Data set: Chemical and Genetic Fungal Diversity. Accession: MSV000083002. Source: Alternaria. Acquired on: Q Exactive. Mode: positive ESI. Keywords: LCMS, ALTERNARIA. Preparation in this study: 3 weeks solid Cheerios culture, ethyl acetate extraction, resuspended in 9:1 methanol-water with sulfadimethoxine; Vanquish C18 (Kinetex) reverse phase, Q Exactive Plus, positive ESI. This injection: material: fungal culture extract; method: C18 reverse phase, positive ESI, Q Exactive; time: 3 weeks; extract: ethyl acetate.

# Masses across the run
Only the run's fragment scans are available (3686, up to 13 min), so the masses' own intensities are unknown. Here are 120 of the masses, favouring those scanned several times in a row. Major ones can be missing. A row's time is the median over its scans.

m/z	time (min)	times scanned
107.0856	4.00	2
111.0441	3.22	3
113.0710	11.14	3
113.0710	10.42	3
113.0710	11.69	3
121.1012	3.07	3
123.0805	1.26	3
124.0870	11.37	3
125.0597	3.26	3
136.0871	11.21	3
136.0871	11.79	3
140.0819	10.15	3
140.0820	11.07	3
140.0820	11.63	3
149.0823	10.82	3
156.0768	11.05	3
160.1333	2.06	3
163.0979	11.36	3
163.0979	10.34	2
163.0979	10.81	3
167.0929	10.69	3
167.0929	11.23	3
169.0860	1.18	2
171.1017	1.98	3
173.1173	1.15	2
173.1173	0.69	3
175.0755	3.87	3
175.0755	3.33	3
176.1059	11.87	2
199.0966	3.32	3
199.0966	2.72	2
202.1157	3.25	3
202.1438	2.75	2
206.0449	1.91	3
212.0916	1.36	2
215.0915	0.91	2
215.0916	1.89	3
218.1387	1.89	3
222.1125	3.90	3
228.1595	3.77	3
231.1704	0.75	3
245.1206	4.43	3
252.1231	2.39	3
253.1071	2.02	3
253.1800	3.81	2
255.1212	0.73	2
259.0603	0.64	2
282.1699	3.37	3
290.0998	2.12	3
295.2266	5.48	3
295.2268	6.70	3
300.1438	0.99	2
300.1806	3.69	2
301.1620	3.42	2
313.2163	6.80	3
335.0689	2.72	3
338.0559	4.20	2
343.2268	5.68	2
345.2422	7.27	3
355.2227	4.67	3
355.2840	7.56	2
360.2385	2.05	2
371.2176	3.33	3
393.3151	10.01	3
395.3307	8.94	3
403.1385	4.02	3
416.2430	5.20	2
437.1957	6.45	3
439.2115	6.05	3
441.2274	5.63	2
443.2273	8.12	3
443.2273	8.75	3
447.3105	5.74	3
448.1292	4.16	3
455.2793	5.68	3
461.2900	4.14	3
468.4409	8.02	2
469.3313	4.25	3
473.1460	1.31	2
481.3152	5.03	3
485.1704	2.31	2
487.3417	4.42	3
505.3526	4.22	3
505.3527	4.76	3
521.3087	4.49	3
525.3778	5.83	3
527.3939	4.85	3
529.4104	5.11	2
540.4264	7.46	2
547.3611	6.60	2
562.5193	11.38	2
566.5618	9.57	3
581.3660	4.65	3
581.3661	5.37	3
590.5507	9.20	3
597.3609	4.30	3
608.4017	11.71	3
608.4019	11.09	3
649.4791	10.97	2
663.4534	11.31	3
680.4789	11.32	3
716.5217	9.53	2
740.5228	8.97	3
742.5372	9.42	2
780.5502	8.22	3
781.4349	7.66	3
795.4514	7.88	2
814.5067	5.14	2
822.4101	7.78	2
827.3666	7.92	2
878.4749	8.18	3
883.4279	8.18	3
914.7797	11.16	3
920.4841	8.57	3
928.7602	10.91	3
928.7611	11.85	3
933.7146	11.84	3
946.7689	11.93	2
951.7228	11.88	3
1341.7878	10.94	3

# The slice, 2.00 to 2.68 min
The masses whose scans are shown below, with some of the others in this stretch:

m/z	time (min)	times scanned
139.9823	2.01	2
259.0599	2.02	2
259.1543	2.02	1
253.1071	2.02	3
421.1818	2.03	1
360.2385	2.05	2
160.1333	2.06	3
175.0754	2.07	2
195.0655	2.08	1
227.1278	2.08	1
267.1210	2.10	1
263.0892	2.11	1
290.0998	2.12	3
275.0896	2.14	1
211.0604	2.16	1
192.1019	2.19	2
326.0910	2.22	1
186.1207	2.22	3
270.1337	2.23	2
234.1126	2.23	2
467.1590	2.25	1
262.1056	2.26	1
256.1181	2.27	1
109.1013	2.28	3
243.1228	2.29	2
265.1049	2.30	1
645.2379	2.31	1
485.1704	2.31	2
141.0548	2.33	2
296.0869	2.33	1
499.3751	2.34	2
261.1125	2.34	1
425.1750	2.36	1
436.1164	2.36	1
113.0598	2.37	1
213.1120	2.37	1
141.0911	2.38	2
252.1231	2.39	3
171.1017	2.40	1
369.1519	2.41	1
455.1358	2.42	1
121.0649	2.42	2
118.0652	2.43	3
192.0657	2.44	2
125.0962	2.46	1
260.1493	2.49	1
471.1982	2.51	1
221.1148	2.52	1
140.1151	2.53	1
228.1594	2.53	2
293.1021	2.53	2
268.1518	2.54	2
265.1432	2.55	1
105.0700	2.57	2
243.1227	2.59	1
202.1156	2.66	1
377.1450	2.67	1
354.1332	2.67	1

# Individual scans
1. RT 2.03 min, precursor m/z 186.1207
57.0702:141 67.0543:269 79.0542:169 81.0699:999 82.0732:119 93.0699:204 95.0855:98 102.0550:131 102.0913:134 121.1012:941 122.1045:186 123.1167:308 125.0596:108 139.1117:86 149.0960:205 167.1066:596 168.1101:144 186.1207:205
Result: C10H17O3+; most likely C10H16O3 as [M+H]+. No structure assigned. The selected precursor is its M+1 isotope peak. Estimated probability 0.88.

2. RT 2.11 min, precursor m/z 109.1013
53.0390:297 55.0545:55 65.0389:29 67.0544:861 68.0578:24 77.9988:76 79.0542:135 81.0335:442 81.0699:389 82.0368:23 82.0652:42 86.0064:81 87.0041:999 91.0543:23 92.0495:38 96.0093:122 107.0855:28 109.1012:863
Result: Composition C8H13+; not identified further. Estimated probability 1.00.
Assigned peaks: 53.0390: C4H5+ (loss of C4H8) | 55.0545: C4H7+ (loss of C4H6) | 67.0544: C5H7+ (loss of C3H6) | 79.0542: C6H7+ (loss of C2H6) | 81.0699: C6H9+ (loss of C2H4) | 109.1012: precursor

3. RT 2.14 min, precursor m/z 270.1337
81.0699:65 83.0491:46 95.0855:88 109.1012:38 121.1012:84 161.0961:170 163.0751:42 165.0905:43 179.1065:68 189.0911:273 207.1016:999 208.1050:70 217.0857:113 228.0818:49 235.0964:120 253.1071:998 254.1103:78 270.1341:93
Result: C13H20NO5+; most likely C13H16O5 as [M+NH4]+. No structure assigned. Estimated probability 0.99.
Assigned peaks: 81.0699: C6H9+ | 83.0491: C5H7O+ | 95.0855: C7H11+ | 161.0961: C11H13O+ | 163.0751: C10H11O2+ | 165.0905: C10H13O2+ | 179.1065: C11H15O2+ (loss of C2H5NO3) | 189.0911: C12H13O2+ | 207.1016: C12H15O3+ (loss of CH5NO2) | 217.0857: C13H13O3+ (loss of 2 H2O + NH3) | 235.0964: C13H15O4+ (loss of H2O + NH3) | 253.1071: C13H17O5+ (loss of NH3) | 270.1341: precursor

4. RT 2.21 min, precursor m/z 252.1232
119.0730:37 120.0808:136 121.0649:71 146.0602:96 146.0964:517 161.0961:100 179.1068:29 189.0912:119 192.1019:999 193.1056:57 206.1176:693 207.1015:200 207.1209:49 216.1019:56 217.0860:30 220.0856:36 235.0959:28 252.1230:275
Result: C13H18NO4+; most likely C13H17NO4 as [M+H]+. No structure assigned. Estimated probability 0.96. Class: Carboxylic acids and derivatives.
Assigned peaks: 120.0808: C8H10N+ | 121.0649: C8H9O+ | 146.0602: C9H8NO+ | 146.0964: C10H12N+ | 161.0961: C11H13O+ (loss of C2H5NO3) | 189.0912: C12H13O2+ (loss of CH5NO2) | 192.1019: C11H14NO2+ (loss of C2H4O2) | 206.1176: C12H16NO2+ (loss of CH2O2) | 207.1015: C12H15O3+ (loss of CH3NO) | 216.1019: C13H14NO2+ (loss of 2 H2O) | 252.1230: precursor

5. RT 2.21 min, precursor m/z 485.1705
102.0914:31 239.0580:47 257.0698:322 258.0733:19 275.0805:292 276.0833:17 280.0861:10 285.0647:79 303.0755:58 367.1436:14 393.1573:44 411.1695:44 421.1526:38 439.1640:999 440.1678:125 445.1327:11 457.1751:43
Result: Precursor loses CH2O2 to 439.1640. Formula candidates: C20H29N4O8S+, score 0.16.

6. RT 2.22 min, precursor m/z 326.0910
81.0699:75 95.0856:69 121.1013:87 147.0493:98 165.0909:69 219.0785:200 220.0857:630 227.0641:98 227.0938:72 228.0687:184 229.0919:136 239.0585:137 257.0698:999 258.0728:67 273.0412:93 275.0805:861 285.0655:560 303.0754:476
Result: Small ions: 95.0856 C7H11+, 81.0699 C6H9+.

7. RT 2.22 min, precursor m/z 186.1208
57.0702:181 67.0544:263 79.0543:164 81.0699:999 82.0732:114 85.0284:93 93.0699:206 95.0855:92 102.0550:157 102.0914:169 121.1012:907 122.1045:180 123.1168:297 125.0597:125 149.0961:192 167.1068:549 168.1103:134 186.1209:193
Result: C10H17O3+; most likely C10H16O3 as [M+H]+. No structure assigned. The selected precursor is its M+1 isotope peak. Estimated probability 0.88.

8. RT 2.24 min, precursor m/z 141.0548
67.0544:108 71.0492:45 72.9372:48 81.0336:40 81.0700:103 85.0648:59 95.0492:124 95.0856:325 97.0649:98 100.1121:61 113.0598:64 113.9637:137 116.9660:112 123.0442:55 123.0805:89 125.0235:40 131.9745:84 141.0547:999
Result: C7H9O3+; most likely C7H8O3 as [M+H]+. No structure assigned.

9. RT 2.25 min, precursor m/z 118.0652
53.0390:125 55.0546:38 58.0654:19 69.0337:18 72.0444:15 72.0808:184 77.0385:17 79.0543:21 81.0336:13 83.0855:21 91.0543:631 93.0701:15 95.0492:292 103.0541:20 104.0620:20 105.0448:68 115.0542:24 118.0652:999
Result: Composition C8H8N+; not identified further. Estimated probability 1.00.
Assigned peaks: 53.0390: C4H5+ (loss of C4H3N) | 91.0543: C7H7+ (loss of HCN) | 118.0652: precursor

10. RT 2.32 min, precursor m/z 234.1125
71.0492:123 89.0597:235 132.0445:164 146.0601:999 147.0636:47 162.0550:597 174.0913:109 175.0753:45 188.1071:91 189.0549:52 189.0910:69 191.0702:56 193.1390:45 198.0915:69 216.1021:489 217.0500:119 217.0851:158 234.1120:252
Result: C13H16NO3+; most likely C13H15NO3 as [M+H]+. No structure assigned. Estimated probability 0.87.
Assigned peaks: 71.0492: C4H7O+ | 132.0445: C8H6NO+ | 146.0601: C9H8NO+ (loss of C4H8O2) | 162.0550: C9H8NO2+ (loss of C4H8O) | 174.0913: C11H12NO+ (loss of C2H4O2) | 175.0753: C11H11O2+ (loss of C2H5NO) | 188.1071: C12H14NO+ (loss of CH2O2) | 189.0549: C11H9O3+ (loss of C2H7N) | 189.0910: C12H13O2+ (loss of CH3NO) | 191.0702: C11H11O3+ (loss of C2H5N) | 198.0915: C13H12NO+ (loss of 2 H2O) | 216.1021: C13H14NO2+ (loss of H2O) | 217.0851: C13H13O3+ (loss of NH3) | 234.1120: precursor

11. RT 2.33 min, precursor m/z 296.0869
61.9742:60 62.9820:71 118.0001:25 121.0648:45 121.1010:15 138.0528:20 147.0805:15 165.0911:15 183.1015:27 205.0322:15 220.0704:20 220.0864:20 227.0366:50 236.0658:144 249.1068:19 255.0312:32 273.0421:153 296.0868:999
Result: Comes out with scan 4, and together they fit one molecule, C13H17NO4, as [M+H]+ there and [M+2Na-H]+ here. Going by this scan only: Precursor loses C2H4O2 to 236.0658.

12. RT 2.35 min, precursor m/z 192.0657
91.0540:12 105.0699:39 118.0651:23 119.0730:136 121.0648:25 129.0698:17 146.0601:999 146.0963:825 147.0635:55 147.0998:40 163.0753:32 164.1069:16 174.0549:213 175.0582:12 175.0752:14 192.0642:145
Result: C10H10NO3+; most likely C10H9NO3 as [M+H]+. No structure assigned. Estimated probability 0.80.
Possible structures for C10H9NO3 [M+H]+ (probability): (2-oxo-2,3-dihydro-1H-indol-3-yl)acetic acid, O=C(O)CC1C(O)=Nc2ccccc21, p=0.45 | 5-hydroxyindole-3-acetic acid, O=C(O)Cc1c[nH]c2ccc(O)cc12, p=0.10 | none of these, p=0.45
Assigned peaks: 119.0730: C8H9N+• | 146.0601: C9H8NO+ (loss of CH2O2) | 174.0549: C10H8NO2+ (loss of H2O) | 192.0642: precursor

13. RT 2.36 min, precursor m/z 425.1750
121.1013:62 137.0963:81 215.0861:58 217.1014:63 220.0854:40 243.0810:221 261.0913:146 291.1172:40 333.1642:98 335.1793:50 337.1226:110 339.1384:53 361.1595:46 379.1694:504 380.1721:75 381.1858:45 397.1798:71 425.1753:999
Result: The ion is best explained as C28H25O4+.
Assigned peaks: 137.0963: C9H13O+ | 215.0861: C17H11+ | 217.1014: C17H13+ | 243.0810: C18H11O+ | 261.0913: C18H13O2+ | 291.1172: C23H15+ | 333.1642: C26H21+ (loss of C2H4O4) | 335.1793: C26H23+ (loss of C2H2O4) | 337.1226: C24H17O2+ (loss of C4H8O2) | 339.1384: C24H19O2+ (loss of C4H6O2) | 361.1595: C27H21O+ (loss of CH2O2 + H2O) | 379.1694: C27H23O2+ (loss of CH2O2) | 381.1858: C27H25O2+ (loss of CO2) | 397.1798: C27H25O3+ (loss of CO) | 425.1753: precursor

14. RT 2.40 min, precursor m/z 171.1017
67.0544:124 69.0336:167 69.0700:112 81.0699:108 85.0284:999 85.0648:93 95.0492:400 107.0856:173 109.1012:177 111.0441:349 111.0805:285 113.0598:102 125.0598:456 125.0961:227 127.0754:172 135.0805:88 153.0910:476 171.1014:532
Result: Composition C9H15O3+; not identified further. Estimated probability 1.00.
Assigned peaks: 67.0544: C5H7+ | 69.0336: C4H5O+ | 69.0700: C5H9+ | 81.0699: C6H9+ (loss of C3H6O3) | 85.0284: C4H5O2+ (loss of C5H10O) | 85.0648: C5H9O+ (loss of C4H6O2) | 95.0492: C6H7O+ (loss of C3H8O2) | 107.0856: C8H11+ (loss of CH2O2 + H2O) | 109.1012: C8H13+ (loss of CH2O3) | 111.0441: C6H7O2+ (loss of C3H8O) | 111.0805: C7H11O+ (loss of C2H4O2) | 113.0598: C6H9O2+ (loss of C3H6O) | 125.0598: C7H9O2+ (loss of C2H6O) | 125.0961: C8H13O+ (loss of CH2O2) | 127.0754: C7H11O2+ (loss of C2H4O) | 135.0805: C9H11O+ (loss of 2 H2O) | 153.0910: C9H13O2+ (loss of H2O) | 171.1014: precursor

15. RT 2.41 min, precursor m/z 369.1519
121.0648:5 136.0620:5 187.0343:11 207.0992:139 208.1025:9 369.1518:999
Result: Composition C16H26NaO8+; not identified further. Estimated probability 0.97.
Assigned peaks: 207.0992: C10H16NaO3+ | 369.1518: precursor

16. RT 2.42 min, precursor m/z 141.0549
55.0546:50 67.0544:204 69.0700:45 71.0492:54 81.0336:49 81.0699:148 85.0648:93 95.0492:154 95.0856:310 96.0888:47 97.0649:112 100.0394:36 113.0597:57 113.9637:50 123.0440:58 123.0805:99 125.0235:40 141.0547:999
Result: C7H9O3+; most likely C7H8O3 as [M+H]+. No structure assigned. Estimated probability 0.78.
Assigned peaks: 55.0546: C4H7+ (loss of C3H2O3) | 67.0544: C5H7+ (loss of C2H2O3) | 69.0700: C5H9+ (loss of C2O3) | 71.0492: C4H7O+ (loss of C3H2O2) | 81.0336: C5H5O+ (loss of C2H4O2) | 85.0648: C5H9O+ (loss of C2O2) | 95.0492: C6H7O+ (loss of CH2O2) | 97.0649: C6H9O+ (loss of CO2) | 113.0597: C6H9O2+ (loss of CO) | 123.0440: C7H7O2+ (loss of H2O) | 125.0235: C6H5O3+ (loss of CH4) | 141.0547: precursor

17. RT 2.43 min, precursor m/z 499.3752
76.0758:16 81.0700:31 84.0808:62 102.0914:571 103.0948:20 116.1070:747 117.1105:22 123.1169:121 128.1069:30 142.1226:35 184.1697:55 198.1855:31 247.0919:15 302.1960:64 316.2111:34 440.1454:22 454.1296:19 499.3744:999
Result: C27H51N2O6+; most likely C27H50N2O6 as [M+H]+. No structure assigned. Estimated probability 0.97.
Assigned peaks: 81.0700: C6H9+ | 84.0808: C5H10N+ | 102.0914: C5H12NO+ | 116.1070: C6H14NO+ | 123.1169: C9H15+ | 128.1069: C7H14NO+ | 142.1226: C8H16NO+ | 184.1697: C11H22NO+ | 198.1855: C12H24NO+ | 302.1960: C15H28NO5+ | 316.2111: C16H30NO5+ | 499.3744: precursor

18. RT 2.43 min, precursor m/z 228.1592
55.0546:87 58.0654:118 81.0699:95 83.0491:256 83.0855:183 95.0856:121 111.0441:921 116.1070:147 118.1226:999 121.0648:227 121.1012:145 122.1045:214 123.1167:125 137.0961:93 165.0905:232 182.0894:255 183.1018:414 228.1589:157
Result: Composition C12H22NO3+; not identified further. Estimated probability 1.00.
Assigned peaks: 55.0546: C4H7+ | 58.0654: C3H8N+ | 81.0699: C6H9+ | 83.0491: C5H7O+ | 83.0855: C6H11+ | 95.0856: C7H11+ | 111.0441: C6H7O2+ | 116.1070: C6H14NO+ | 118.1226: C6H16NO+ | 121.0648: C8H9O+ | 123.1167: C9H15+ | 137.0961: C9H13O+ (loss of C3H9NO2) | 165.0905: C10H13O2+ | 183.1018: C10H15O3+ (loss of C2H7N) | 228.1589: precursor

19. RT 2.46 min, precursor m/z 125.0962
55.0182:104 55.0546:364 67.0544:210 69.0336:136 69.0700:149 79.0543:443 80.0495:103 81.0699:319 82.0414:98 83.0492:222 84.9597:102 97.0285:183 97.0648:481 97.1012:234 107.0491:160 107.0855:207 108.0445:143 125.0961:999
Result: Composition C8H13O+; not identified further. Estimated probability 0.99.
Assigned peaks: 55.0182: C3H3O+ (loss of C5H10) | 55.0546: C4H7+ (loss of C4H6O) | 67.0544: C5H7+ (loss of C3H6O) | 69.0336: C4H5O+ (loss of C4H8) | 69.0700: C5H9+ (loss of C3H4O) | 79.0543: C6H7+ (loss of C2H6O) | 81.0699: C6H9+ (loss of C2H4O) | 83.0492: C5H7O+ (loss of C3H6) | 97.0648: C6H9O+ (loss of C2H4) | 97.1012: C7H13+ (loss of CO) | 107.0855: C8H11+ (loss of H2O) | 125.0961: precursor

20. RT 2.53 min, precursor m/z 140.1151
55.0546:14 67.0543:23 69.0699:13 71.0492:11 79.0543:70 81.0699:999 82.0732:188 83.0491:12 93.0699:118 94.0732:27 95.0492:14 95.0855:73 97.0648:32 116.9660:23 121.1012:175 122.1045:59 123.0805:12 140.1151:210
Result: Composition C9H15O+; not identified further. The selected precursor is its M+1 isotope peak. Estimated probability 0.98.

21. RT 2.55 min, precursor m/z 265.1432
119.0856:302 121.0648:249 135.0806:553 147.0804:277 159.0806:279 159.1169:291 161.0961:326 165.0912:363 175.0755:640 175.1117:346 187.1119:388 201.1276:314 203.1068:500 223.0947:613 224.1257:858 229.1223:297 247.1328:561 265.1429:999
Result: Precursor loses H2O to 247.1328, 2 H2O to 229.1223, CH2O2 + H2O to 201.1276, C6H10O4 to 119.0856. Small ions: 165.0912 C10H13O2+, 159.1169 C12H15+, 135.0806 C9H11O+, 121.0648 C8H9O+, 119.0856 C9H11+.

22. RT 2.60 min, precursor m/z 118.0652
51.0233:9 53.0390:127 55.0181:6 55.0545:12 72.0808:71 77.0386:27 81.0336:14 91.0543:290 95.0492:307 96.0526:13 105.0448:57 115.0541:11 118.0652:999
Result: Composition C8H8N+; not identified further.

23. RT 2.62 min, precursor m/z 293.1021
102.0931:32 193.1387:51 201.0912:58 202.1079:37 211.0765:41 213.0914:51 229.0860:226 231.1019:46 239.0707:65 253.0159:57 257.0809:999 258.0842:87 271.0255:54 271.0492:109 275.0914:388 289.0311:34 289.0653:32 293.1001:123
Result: C15H16O6, [M+H]+: Altenuene or an isomer (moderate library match). C12=CC(O)C(O)CC1(C)OC(=O)c1c(O)cc(OC)cc12.
Assigned peaks: 213.0914: C14H13O2+ (loss of CH4O4) | 229.0860: C14H13O3+ (loss of CH2O2 + H2O) | 231.1019: C14H15O3+ (loss of CH2O3) | 239.0707: C15H11O3+ (loss of 3 H2O) | 257.0809: C15H13O4+ (loss of 2 H2O) | 275.0914: C15H15O5+ (loss of H2O) | 293.1001: precursor

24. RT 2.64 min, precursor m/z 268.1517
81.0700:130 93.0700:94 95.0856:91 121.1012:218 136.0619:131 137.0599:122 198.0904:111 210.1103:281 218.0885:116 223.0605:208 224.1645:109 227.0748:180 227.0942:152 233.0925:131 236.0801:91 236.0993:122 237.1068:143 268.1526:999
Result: Tentative composition C12H23NNaO4+. This ion alone may not settle the call. Estimated probability 0.84.
Assigned peaks: 81.0700: C6H9+ | 93.0700: C7H9+ | 95.0856: C7H11+ | 137.0599: C8H9O2+ | 210.1103: C9H17NNaO3+ (loss of C3H6O) | 268.1526: precursor

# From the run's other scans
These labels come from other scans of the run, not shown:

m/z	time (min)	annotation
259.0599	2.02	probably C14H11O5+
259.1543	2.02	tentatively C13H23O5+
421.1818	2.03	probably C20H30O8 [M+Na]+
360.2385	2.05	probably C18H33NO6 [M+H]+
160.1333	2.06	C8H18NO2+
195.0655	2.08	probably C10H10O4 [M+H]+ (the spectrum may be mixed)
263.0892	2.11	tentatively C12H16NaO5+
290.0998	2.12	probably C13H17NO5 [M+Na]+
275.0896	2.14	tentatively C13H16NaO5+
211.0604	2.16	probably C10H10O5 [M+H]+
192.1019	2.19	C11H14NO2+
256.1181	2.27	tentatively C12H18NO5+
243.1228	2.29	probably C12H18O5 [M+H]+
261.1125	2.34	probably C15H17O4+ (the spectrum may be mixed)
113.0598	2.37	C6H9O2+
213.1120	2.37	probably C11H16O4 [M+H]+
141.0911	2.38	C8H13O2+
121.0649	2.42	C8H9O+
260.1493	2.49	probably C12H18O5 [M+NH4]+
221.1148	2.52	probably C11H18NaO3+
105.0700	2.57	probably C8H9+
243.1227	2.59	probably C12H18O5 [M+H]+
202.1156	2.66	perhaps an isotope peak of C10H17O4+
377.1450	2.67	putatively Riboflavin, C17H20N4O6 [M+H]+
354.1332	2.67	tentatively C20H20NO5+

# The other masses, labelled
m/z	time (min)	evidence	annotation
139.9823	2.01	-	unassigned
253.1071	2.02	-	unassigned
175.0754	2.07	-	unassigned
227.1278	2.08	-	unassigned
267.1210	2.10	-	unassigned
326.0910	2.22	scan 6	unassigned
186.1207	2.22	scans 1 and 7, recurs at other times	perhaps an isotope peak of C10H17O3+ (perhaps background, or a peak's tail)
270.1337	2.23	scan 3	probably C13H16O5 [M+NH4]+
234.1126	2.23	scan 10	probably C13H15NO3 [M+H]+
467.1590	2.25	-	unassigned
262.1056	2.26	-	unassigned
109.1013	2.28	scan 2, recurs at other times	C8H13+ (perhaps background, or a peak's tail)
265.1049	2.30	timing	probably [M+Na]+ of the molecule that gives 243.1228 (C12H18O5)
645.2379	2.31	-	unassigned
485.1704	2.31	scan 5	unassigned
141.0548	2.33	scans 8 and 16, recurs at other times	probably C7H8O3 [M+H]+ (perhaps background, or a peak's tail)
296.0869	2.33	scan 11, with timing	probably [M+2Na-H]+ of the molecule that gives 252.1231 (C13H17NO4)
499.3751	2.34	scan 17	probably C27H50N2O6 [M+H]+
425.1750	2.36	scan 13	C28H25O4+
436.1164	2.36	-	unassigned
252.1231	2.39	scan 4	probably C13H17NO4 [M+H]+
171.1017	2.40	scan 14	C9H15O3+
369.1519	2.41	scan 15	C16H26NaO8+
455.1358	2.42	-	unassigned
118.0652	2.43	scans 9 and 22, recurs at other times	C8H8N+ (perhaps background, or a peak's tail)
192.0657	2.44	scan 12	probably C10H9NO3 [M+H]+
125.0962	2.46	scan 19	C8H13O+
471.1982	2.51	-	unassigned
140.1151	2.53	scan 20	perhaps an isotope peak of C9H15O+
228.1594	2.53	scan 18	C12H22NO3+
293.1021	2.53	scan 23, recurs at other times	tentatively Altenuene or an isomer, C15H16O6 [M+H]+ (perhaps background, or a peak's tail)
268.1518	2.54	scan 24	tentatively C12H23NNaO4+
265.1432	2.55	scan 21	unassigned

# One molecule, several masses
- At 2.29 min, 2 masses probably come from one molecule, C12H18O5: 243.1228 [M+H]+ and 265.1049 [M+Na]+.
- At 2.39 min, 2 masses probably come from one molecule, C13H17NO4: 252.1231 [M+H]+ and 296.0869 [M+2Na-H]+.